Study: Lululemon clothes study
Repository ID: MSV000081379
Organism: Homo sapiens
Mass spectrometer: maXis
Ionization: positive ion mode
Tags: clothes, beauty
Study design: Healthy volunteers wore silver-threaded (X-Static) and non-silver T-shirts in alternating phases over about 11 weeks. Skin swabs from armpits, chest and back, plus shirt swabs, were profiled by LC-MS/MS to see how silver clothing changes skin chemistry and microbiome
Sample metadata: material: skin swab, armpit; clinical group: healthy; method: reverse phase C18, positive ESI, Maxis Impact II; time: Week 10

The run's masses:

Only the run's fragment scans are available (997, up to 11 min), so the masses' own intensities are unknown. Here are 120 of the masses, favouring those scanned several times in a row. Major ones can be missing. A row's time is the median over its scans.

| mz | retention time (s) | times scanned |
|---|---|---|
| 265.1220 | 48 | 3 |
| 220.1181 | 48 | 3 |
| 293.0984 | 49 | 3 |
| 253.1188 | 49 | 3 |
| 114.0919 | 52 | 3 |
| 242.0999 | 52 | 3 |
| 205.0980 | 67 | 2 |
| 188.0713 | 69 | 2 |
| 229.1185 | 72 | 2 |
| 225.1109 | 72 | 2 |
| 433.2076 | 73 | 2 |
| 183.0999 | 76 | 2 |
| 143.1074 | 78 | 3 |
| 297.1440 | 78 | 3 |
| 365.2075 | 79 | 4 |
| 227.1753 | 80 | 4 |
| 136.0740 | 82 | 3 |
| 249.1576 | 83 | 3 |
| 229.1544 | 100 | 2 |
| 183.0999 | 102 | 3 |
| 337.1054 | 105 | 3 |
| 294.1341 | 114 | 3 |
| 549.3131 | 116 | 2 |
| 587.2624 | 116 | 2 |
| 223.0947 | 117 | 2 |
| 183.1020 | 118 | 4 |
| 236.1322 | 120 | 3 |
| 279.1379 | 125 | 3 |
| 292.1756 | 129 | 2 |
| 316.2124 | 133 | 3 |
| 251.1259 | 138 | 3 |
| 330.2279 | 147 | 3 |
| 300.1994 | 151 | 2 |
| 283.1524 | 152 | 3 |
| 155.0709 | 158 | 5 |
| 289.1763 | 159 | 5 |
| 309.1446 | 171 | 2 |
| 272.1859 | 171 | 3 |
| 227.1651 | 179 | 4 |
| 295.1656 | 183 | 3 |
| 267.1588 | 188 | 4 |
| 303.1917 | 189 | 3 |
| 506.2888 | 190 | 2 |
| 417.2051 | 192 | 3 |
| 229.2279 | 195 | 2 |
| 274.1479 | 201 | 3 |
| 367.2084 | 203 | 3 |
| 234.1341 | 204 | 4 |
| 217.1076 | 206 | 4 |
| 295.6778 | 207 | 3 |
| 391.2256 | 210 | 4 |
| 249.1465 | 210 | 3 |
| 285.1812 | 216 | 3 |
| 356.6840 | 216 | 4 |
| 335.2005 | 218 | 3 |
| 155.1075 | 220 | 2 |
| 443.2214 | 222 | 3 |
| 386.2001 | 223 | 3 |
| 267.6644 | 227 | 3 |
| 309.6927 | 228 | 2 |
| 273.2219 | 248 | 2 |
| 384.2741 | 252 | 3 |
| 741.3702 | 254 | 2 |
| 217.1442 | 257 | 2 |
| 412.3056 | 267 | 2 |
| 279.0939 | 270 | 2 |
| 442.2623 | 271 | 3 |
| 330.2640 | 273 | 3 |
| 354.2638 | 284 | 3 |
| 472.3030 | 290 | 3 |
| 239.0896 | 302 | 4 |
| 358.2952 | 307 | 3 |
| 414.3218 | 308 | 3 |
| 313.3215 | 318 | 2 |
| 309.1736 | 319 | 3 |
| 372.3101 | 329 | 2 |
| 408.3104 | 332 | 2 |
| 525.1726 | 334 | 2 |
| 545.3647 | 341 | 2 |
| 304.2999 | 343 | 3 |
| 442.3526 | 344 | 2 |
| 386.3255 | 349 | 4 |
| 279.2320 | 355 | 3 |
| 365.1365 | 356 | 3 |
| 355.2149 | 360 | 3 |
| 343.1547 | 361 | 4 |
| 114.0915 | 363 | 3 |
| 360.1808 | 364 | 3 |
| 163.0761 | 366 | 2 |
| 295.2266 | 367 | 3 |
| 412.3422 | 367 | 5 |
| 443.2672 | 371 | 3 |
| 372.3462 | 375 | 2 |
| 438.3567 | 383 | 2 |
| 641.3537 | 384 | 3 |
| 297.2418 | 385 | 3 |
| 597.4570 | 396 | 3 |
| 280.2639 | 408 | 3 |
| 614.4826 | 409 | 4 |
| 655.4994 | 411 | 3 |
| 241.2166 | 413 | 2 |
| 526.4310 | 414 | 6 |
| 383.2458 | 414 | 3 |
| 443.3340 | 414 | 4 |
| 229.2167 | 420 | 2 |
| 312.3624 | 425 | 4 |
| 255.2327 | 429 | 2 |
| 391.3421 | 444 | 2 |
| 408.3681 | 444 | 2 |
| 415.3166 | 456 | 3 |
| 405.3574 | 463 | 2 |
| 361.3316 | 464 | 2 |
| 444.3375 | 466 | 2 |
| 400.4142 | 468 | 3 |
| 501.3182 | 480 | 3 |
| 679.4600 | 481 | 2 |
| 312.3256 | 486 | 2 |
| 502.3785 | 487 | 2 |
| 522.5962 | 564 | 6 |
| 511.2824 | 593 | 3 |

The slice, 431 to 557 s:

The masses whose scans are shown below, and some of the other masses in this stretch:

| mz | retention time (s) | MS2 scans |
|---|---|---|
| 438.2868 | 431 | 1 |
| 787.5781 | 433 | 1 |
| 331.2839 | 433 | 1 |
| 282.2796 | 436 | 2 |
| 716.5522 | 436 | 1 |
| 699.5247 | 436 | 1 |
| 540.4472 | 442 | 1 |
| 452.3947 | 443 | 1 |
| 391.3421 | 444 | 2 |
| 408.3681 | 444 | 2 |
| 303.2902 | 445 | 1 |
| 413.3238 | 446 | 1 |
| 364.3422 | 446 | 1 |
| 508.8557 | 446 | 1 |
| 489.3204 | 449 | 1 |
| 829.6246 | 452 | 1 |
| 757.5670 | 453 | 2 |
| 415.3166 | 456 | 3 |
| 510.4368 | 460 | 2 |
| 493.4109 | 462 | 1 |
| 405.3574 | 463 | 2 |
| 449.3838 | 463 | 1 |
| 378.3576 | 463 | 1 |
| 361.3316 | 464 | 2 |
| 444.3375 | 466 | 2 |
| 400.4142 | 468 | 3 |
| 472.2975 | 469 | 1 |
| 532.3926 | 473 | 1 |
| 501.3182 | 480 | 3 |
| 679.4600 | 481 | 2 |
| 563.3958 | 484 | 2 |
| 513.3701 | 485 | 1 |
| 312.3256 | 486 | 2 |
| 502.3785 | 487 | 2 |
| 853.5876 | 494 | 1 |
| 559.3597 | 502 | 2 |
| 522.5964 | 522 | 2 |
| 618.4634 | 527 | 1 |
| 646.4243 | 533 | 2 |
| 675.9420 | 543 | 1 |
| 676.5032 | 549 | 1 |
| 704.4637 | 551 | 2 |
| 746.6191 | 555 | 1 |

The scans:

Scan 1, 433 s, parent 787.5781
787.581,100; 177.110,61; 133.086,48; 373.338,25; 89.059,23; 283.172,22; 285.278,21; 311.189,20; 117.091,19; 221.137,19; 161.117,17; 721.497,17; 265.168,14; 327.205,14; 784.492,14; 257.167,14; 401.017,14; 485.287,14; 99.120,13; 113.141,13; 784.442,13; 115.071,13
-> Likely formula C40H82O14 ([M+H]+, ion C40H83O14+). This scan alone may not settle the call.
Candidates for C40H82O14 [M+H]+, with the chance of each: CCCCCCCCCCCCCCOCCOCCOCCOCCOCCOCCOCCOCCOCCOCCOCCOCCOCCO, p=0.25 | none of these, p=0.75
Peaks: 89.059: C4H9O2+ | 117.091: C6H13O2+ | 133.086: C6H13O3+ | 161.117: C8H17O3+ | 177.110: C8H17O4+ | 221.137: C10H21O5+ | 285.278: C18H37O2+ | 311.189: C17H27O5+ | 327.205: C14H31O8+ | 787.581: C40H83O14+ precursor

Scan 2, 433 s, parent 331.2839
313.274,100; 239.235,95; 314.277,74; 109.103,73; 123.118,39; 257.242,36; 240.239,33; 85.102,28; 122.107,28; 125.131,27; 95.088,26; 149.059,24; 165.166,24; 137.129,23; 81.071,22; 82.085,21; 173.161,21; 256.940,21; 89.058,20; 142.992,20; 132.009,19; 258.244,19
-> Composition C19H39O4+; not identified further. Much of the strong signal is not assigned to this ion.

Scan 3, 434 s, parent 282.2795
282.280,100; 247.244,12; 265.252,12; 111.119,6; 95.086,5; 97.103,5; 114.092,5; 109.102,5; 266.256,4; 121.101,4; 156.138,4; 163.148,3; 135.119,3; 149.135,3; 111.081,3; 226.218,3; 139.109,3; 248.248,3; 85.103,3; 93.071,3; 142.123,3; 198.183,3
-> Likely formula C18H35NO ([M+H]+, ion C18H36NO+).
Peaks: 85.103: C6H13+ | 93.071: C7H9+ | 95.086: C7H11+ | 109.102: C8H13+ | 111.081: C7H11O+ | 111.119: C8H15+ | 114.092: C6H12NO+ | 121.101: C9H13+ | 135.119: C10H15+ | 142.123: C8H16NO+ | 156.138: C9H18NO+ | 198.183: C12H24NO+ (loss of C6H12) | 226.218: C14H28NO+ (loss of C4H8) | 247.244: C18H31+ (loss of H2O + NH3) | 265.252: C18H33O+ (loss of NH3) | 282.280: C18H36NO+ precursor

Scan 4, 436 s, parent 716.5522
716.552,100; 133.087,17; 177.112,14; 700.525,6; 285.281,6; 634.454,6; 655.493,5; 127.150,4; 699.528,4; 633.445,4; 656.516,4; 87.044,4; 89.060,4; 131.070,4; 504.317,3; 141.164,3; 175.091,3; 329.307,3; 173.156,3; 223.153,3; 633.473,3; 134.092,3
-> Ion formula probably C36H78NO12+.
Peaks: 87.044: C4H7O2+ | 89.060: C4H9O2+ | 131.070: C6H11O3+ | 133.087: C6H13O3+ | 141.164: C10H21+ | 173.156: C10H21O2+ | 177.112: C8H17O4+ | 223.153: C10H23O5+ | 285.281: C18H37O2+ | 329.307: C20H41O3+ | 655.493: C34H71O11+ (loss of C2H7NO) | 699.528: C36H75O12+ (loss of NH3) | 700.525: C35H74NO12+ (loss of CH4) | 716.552: C36H78NO12+ precursor

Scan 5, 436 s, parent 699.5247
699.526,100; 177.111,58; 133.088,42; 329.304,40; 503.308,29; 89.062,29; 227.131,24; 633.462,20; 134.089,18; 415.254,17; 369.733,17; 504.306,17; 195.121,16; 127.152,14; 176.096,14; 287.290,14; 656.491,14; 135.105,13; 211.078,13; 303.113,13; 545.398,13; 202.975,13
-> Ion formula probably C36H75O12+. This scan alone may not settle the call.
Candidates for C36H74O12 [M+H]+, with the chance of each: CCCCCCCCCCCCCCOCCOCCOCCOCCOCCOCCOCCOCCOCCOCCOCCO, p=0.13 | none of these, p=0.87
Peaks: 89.062: C4H9O2+ | 177.111: C8H17O4+ | 195.121: C8H19O5+ | 211.078: C14H11O2+ | 227.131: C12H19O4+ | 329.304: C20H41O3+ | 415.254: C18H39O10+ | 503.308: C22H47O12+ | 633.462: C34H65O10+ | 699.526: C36H75O12+ precursor

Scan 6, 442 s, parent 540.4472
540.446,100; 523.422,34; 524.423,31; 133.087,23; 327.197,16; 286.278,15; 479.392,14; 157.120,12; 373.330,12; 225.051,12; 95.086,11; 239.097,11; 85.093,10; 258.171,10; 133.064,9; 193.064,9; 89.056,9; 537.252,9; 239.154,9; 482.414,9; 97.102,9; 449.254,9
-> Ion formula probably C28H62NO8+. This scan alone may not settle the call.

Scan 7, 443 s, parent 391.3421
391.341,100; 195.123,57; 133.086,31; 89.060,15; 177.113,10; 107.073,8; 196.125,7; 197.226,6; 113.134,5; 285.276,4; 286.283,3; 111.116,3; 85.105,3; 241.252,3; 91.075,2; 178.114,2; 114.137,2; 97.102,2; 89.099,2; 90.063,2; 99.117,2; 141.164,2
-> Likely formula C22H46O5 ([M+H]+, ion C22H47O5+).
Candidates for C22H46O5 [M+H]+, with the chance of each: 2-[2-[2-(2-tetradecoxyethoxy)ethoxy]ethoxy]ethanol, CCCCCCCCCCCCCCOCCOCCOCCOCCO, p=0.48 | none of these, p=0.52
Peaks: 91.075: C4H11O2+ | 111.116: C8H15+ | 113.134: C8H17+ | 195.123: C8H19O5+ | 197.226: C14H29+ | 241.252: C16H33O+ | 285.276: C18H37O2+ | 391.341: C22H47O5+ precursor

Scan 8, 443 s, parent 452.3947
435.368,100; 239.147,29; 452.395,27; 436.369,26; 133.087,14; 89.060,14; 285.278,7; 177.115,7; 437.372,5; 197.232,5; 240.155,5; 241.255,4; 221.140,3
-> Tentatively CCCCCCCCCCCCCCOCCOCCOCCOCCOCCO or a related isomer (C24H50O6, [M+NH4]+).
Peaks: 239.147: C10H23O6+ | 435.368: C24H51O6+ (loss of NH3) | 452.395: C24H54NO6+ precursor

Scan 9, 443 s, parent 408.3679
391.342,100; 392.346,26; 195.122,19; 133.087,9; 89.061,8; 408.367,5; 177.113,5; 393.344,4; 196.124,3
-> Elutes with scan 7, and together they fit one molecule, C22H46O5, as [M+H]+ there and [M+NH4]+ here. Tentatively 2-[2-[2-(2-tetradecoxyethoxy)ethoxy]ethoxy]ethanol, CCCCCCCCCCCCCCOCCOCCOCCOCCO or a related isomer (C22H46O5, [M+NH4]+).
Peaks: 195.122: C8H19O5+ | 391.342: C22H47O5+ (loss of NH3) | 408.367: C22H50NO5+ precursor

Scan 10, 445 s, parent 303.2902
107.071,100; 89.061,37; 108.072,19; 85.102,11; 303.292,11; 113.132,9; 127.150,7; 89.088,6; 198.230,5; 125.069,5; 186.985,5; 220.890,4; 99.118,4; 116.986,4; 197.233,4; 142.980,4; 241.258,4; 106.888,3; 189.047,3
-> Likely formula C18H38O3 ([M+H]+, ion C18H39O3+). This scan alone may not settle the call.
Candidates for C18H38O3 [M+H]+, with the chance of each: 2-(2-tetradecoxyethoxy)ethanol, CCCCCCCCCCCCCCOCCOCCO, p=0.41 | none of these, p=0.59
Peaks: 85.102: C6H13+ | 99.118: C7H15+ | 107.071: C4H11O3+ | 113.132: C8H17+ | 127.150: C9H19+ | 303.292: C18H39O3+ precursor

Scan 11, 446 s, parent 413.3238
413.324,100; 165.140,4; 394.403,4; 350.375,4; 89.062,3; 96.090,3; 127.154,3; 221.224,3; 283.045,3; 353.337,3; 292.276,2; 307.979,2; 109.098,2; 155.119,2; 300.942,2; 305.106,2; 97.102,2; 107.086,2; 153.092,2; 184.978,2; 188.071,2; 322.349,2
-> Comes out with scan 9, and together they fit one molecule, C22H46O5, as [M+NH4]+ there and [M+Na]+ here. That would make the ion C22H46NaO5+.

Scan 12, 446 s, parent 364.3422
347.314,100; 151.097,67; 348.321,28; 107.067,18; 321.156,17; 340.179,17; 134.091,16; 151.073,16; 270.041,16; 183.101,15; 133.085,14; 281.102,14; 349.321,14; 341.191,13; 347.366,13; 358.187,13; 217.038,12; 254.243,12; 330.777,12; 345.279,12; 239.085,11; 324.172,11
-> Ion formula probably C20H46NO4+. Another ion of the same compound would help confirm this.

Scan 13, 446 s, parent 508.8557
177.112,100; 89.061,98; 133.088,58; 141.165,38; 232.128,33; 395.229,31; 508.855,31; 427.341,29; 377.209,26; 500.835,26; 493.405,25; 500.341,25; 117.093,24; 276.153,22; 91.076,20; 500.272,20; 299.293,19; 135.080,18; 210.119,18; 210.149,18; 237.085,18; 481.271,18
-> By mass alone: 141.165 C10H21+, 91.076 C4H11O2+, 89.061 C4H9O2+. No confident formula. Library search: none.

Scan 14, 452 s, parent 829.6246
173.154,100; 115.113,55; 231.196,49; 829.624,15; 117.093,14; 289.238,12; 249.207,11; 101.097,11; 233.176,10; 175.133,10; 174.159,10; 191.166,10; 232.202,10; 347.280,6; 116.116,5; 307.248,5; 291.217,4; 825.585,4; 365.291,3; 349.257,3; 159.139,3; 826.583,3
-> Likely formula C43H88O14 ([M+H]+, ion C43H89O14+). This scan alone may not settle the call.
Candidates for C43H88O14 [M+H]+, with the chance of each: CCCCOC(C)COC(C)COC(C)COC(C)COC(C)COC(C)COC(C)COC(C)COC(C)COC(C)COC(C)COC(C)COC(C)CO, p=0.15 | CCCCOCC(C)OCC(C)OCC(C)OCC(C)OCC(C)OCC(C)OCC(C)OCC(C)OCC(C)OCC(C)OCC(C)OCC(C)OCC(C)O (in silico), p=0.06 | CCCCOCCCOCCCOCCCOCCCOCCCOCCCOCCCOCCCOCCCOCCCOCCCOCCCOCCCO, p=0.04 | none of these, p=0.75
Peaks: 101.097: C6H13O+ | 115.113: C7H15O+ | 117.093: C6H13O2+ | 173.154: C10H21O2+ | 175.133: C9H19O3+ | 191.166: C10H23O3+ | 231.196: C13H27O3+ | 233.176: C12H25O4+ | 249.207: C13H29O4+ | 289.238: C16H33O4+ | 291.217: C15H31O5+ | 307.248: C16H35O5+ | 347.280: C19H39O5+ | 829.624: C43H89O14+ precursor

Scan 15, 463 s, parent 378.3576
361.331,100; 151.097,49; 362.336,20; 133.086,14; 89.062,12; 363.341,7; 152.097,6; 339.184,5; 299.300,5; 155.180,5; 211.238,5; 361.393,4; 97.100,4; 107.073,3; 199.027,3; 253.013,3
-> Tentatively 2-[2-(2-pentadecoxyethoxy)ethoxy]ethanol, CCCCCCCCCCCCCCCOCCOCCOCCO or a related isomer (C21H44O4, [M+NH4]+). This scan alone may not settle the call.
Peaks: 151.097: C6H15O4+ | 155.180: C11H23+ | 361.331: C21H45O4+ (loss of NH3)

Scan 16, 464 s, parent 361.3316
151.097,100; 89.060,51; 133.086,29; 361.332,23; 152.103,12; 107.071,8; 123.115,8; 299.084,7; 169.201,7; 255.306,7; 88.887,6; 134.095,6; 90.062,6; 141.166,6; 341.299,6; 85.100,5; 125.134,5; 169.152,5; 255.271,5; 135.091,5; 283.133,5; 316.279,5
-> Elutes with scan 15, and the two masses fit one molecule, C21H44O4, as [M+NH4]+ there and [M+H]+ here. That would make the ion C21H45O4+.
Peaks: 85.100: C6H13+ | 107.071: C4H11O3+ | 123.115: C9H15+ | 125.134: C9H17+ | 151.097: C6H15O4+ | 255.271: C17H35O+ | 255.306: C18H39+ | 361.332: C21H45O4+ precursor

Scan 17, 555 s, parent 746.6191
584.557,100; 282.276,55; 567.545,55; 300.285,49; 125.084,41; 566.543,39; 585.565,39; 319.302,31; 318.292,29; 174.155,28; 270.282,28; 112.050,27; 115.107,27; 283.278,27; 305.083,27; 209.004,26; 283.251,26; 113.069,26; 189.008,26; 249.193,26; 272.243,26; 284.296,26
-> No confident formula. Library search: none.

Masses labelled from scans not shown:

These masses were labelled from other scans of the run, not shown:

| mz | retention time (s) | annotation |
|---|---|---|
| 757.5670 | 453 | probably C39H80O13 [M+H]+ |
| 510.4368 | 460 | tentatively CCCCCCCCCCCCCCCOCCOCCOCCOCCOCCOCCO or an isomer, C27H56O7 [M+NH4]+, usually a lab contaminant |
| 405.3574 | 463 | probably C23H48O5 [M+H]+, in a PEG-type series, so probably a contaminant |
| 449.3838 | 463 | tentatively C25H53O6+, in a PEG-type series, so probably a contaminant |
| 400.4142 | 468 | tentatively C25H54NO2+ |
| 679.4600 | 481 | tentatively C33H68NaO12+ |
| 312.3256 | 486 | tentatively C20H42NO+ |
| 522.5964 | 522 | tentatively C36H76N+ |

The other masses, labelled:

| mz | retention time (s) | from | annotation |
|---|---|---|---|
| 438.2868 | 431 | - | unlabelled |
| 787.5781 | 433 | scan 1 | probably C40H82O14 [M+H]+ |
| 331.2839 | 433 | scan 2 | probably C19H39O4+ (the spectrum may be mixed) |
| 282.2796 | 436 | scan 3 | probably C18H35NO [M+H]+ |
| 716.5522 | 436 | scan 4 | tentatively C36H78NO12+ |
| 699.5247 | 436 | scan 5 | tentatively C36H75O12+ |
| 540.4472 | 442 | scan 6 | tentatively C28H62NO8+ |
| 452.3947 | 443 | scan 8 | tentatively CCCCCCCCCCCCCCOCCOCCOCCOCCOCCO or an isomer, C24H50O6 [M+NH4]+, usually a lab contaminant |
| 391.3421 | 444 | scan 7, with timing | probably [M+H]+ of the molecule that gives 408.3681 (C22H46O5), usually a lab contaminant |
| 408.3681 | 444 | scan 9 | tentatively 2-[2-[2-(2-tetradecoxyethoxy)ethoxy]ethoxy]ethanol or an isomer, C22H46O5 [M+NH4]+, usually a lab contaminant |
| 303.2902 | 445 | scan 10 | probably C18H38O3 [M+H]+ |
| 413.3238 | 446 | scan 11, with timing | probably [M+Na]+ of the molecule that gives 408.3681 (C22H46O5), usually a lab contaminant |
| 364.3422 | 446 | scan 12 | tentatively C20H46NO4+ |
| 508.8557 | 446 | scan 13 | unlabelled |
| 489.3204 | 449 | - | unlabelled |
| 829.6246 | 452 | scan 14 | probably C43H88O14 [M+H]+ |
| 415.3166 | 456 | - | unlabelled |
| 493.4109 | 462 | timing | probably [M+H]+ of the molecule that gives 510.4368 (tentatively CCCCCCCCCCCCCCCOCCOCCOCCOCCOCCOCCO or an isomer), usually a lab contaminant |
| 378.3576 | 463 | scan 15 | tentatively 2-[2-(2-pentadecoxyethoxy)ethoxy]ethanol or an isomer, C21H44O4 [M+NH4]+, usually a lab contaminant |
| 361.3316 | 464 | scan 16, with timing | probably [M+H]+ of the molecule that gives 378.3576 (tentatively 2-[2-(2-pentadecoxyethoxy)ethoxy]ethanol or an isomer), usually a lab contaminant |
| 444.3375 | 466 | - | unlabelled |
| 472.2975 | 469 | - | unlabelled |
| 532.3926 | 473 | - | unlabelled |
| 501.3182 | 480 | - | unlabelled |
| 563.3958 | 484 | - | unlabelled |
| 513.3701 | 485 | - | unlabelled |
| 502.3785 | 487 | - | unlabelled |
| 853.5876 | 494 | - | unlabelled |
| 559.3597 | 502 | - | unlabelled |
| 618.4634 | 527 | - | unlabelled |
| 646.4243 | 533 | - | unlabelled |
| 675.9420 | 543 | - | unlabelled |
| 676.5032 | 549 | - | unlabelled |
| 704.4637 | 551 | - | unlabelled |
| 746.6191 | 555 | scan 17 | unlabelled |

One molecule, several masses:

- At 444 s, 3 masses probably come from one molecule, tentatively 2-[2-[2-(2-tetradecoxyethoxy)ethoxy]ethoxy]ethanol or an isomer (C22H46O5), usually a lab contaminant: 408.3681 [M+NH4]+, 391.3421 [M+H]+ and 413.3238 [M+Na]+.
- At 460 s, 2 masses probably come from one molecule, tentatively CCCCCCCCCCCCCCCOCCOCCOCCOCCOCCOCCO or an isomer (C27H56O7), usually a lab contaminant: 510.4368 [M+NH4]+ and 493.4109 [M+H]+.
- At 463 s, 2 masses probably come from one molecule, tentatively 2-[2-(2-pentadecoxyethoxy)ethoxy]ethanol or an isomer (C21H44O4), usually a lab contaminant: 378.3576 [M+NH4]+ and 361.3316 [M+H]+.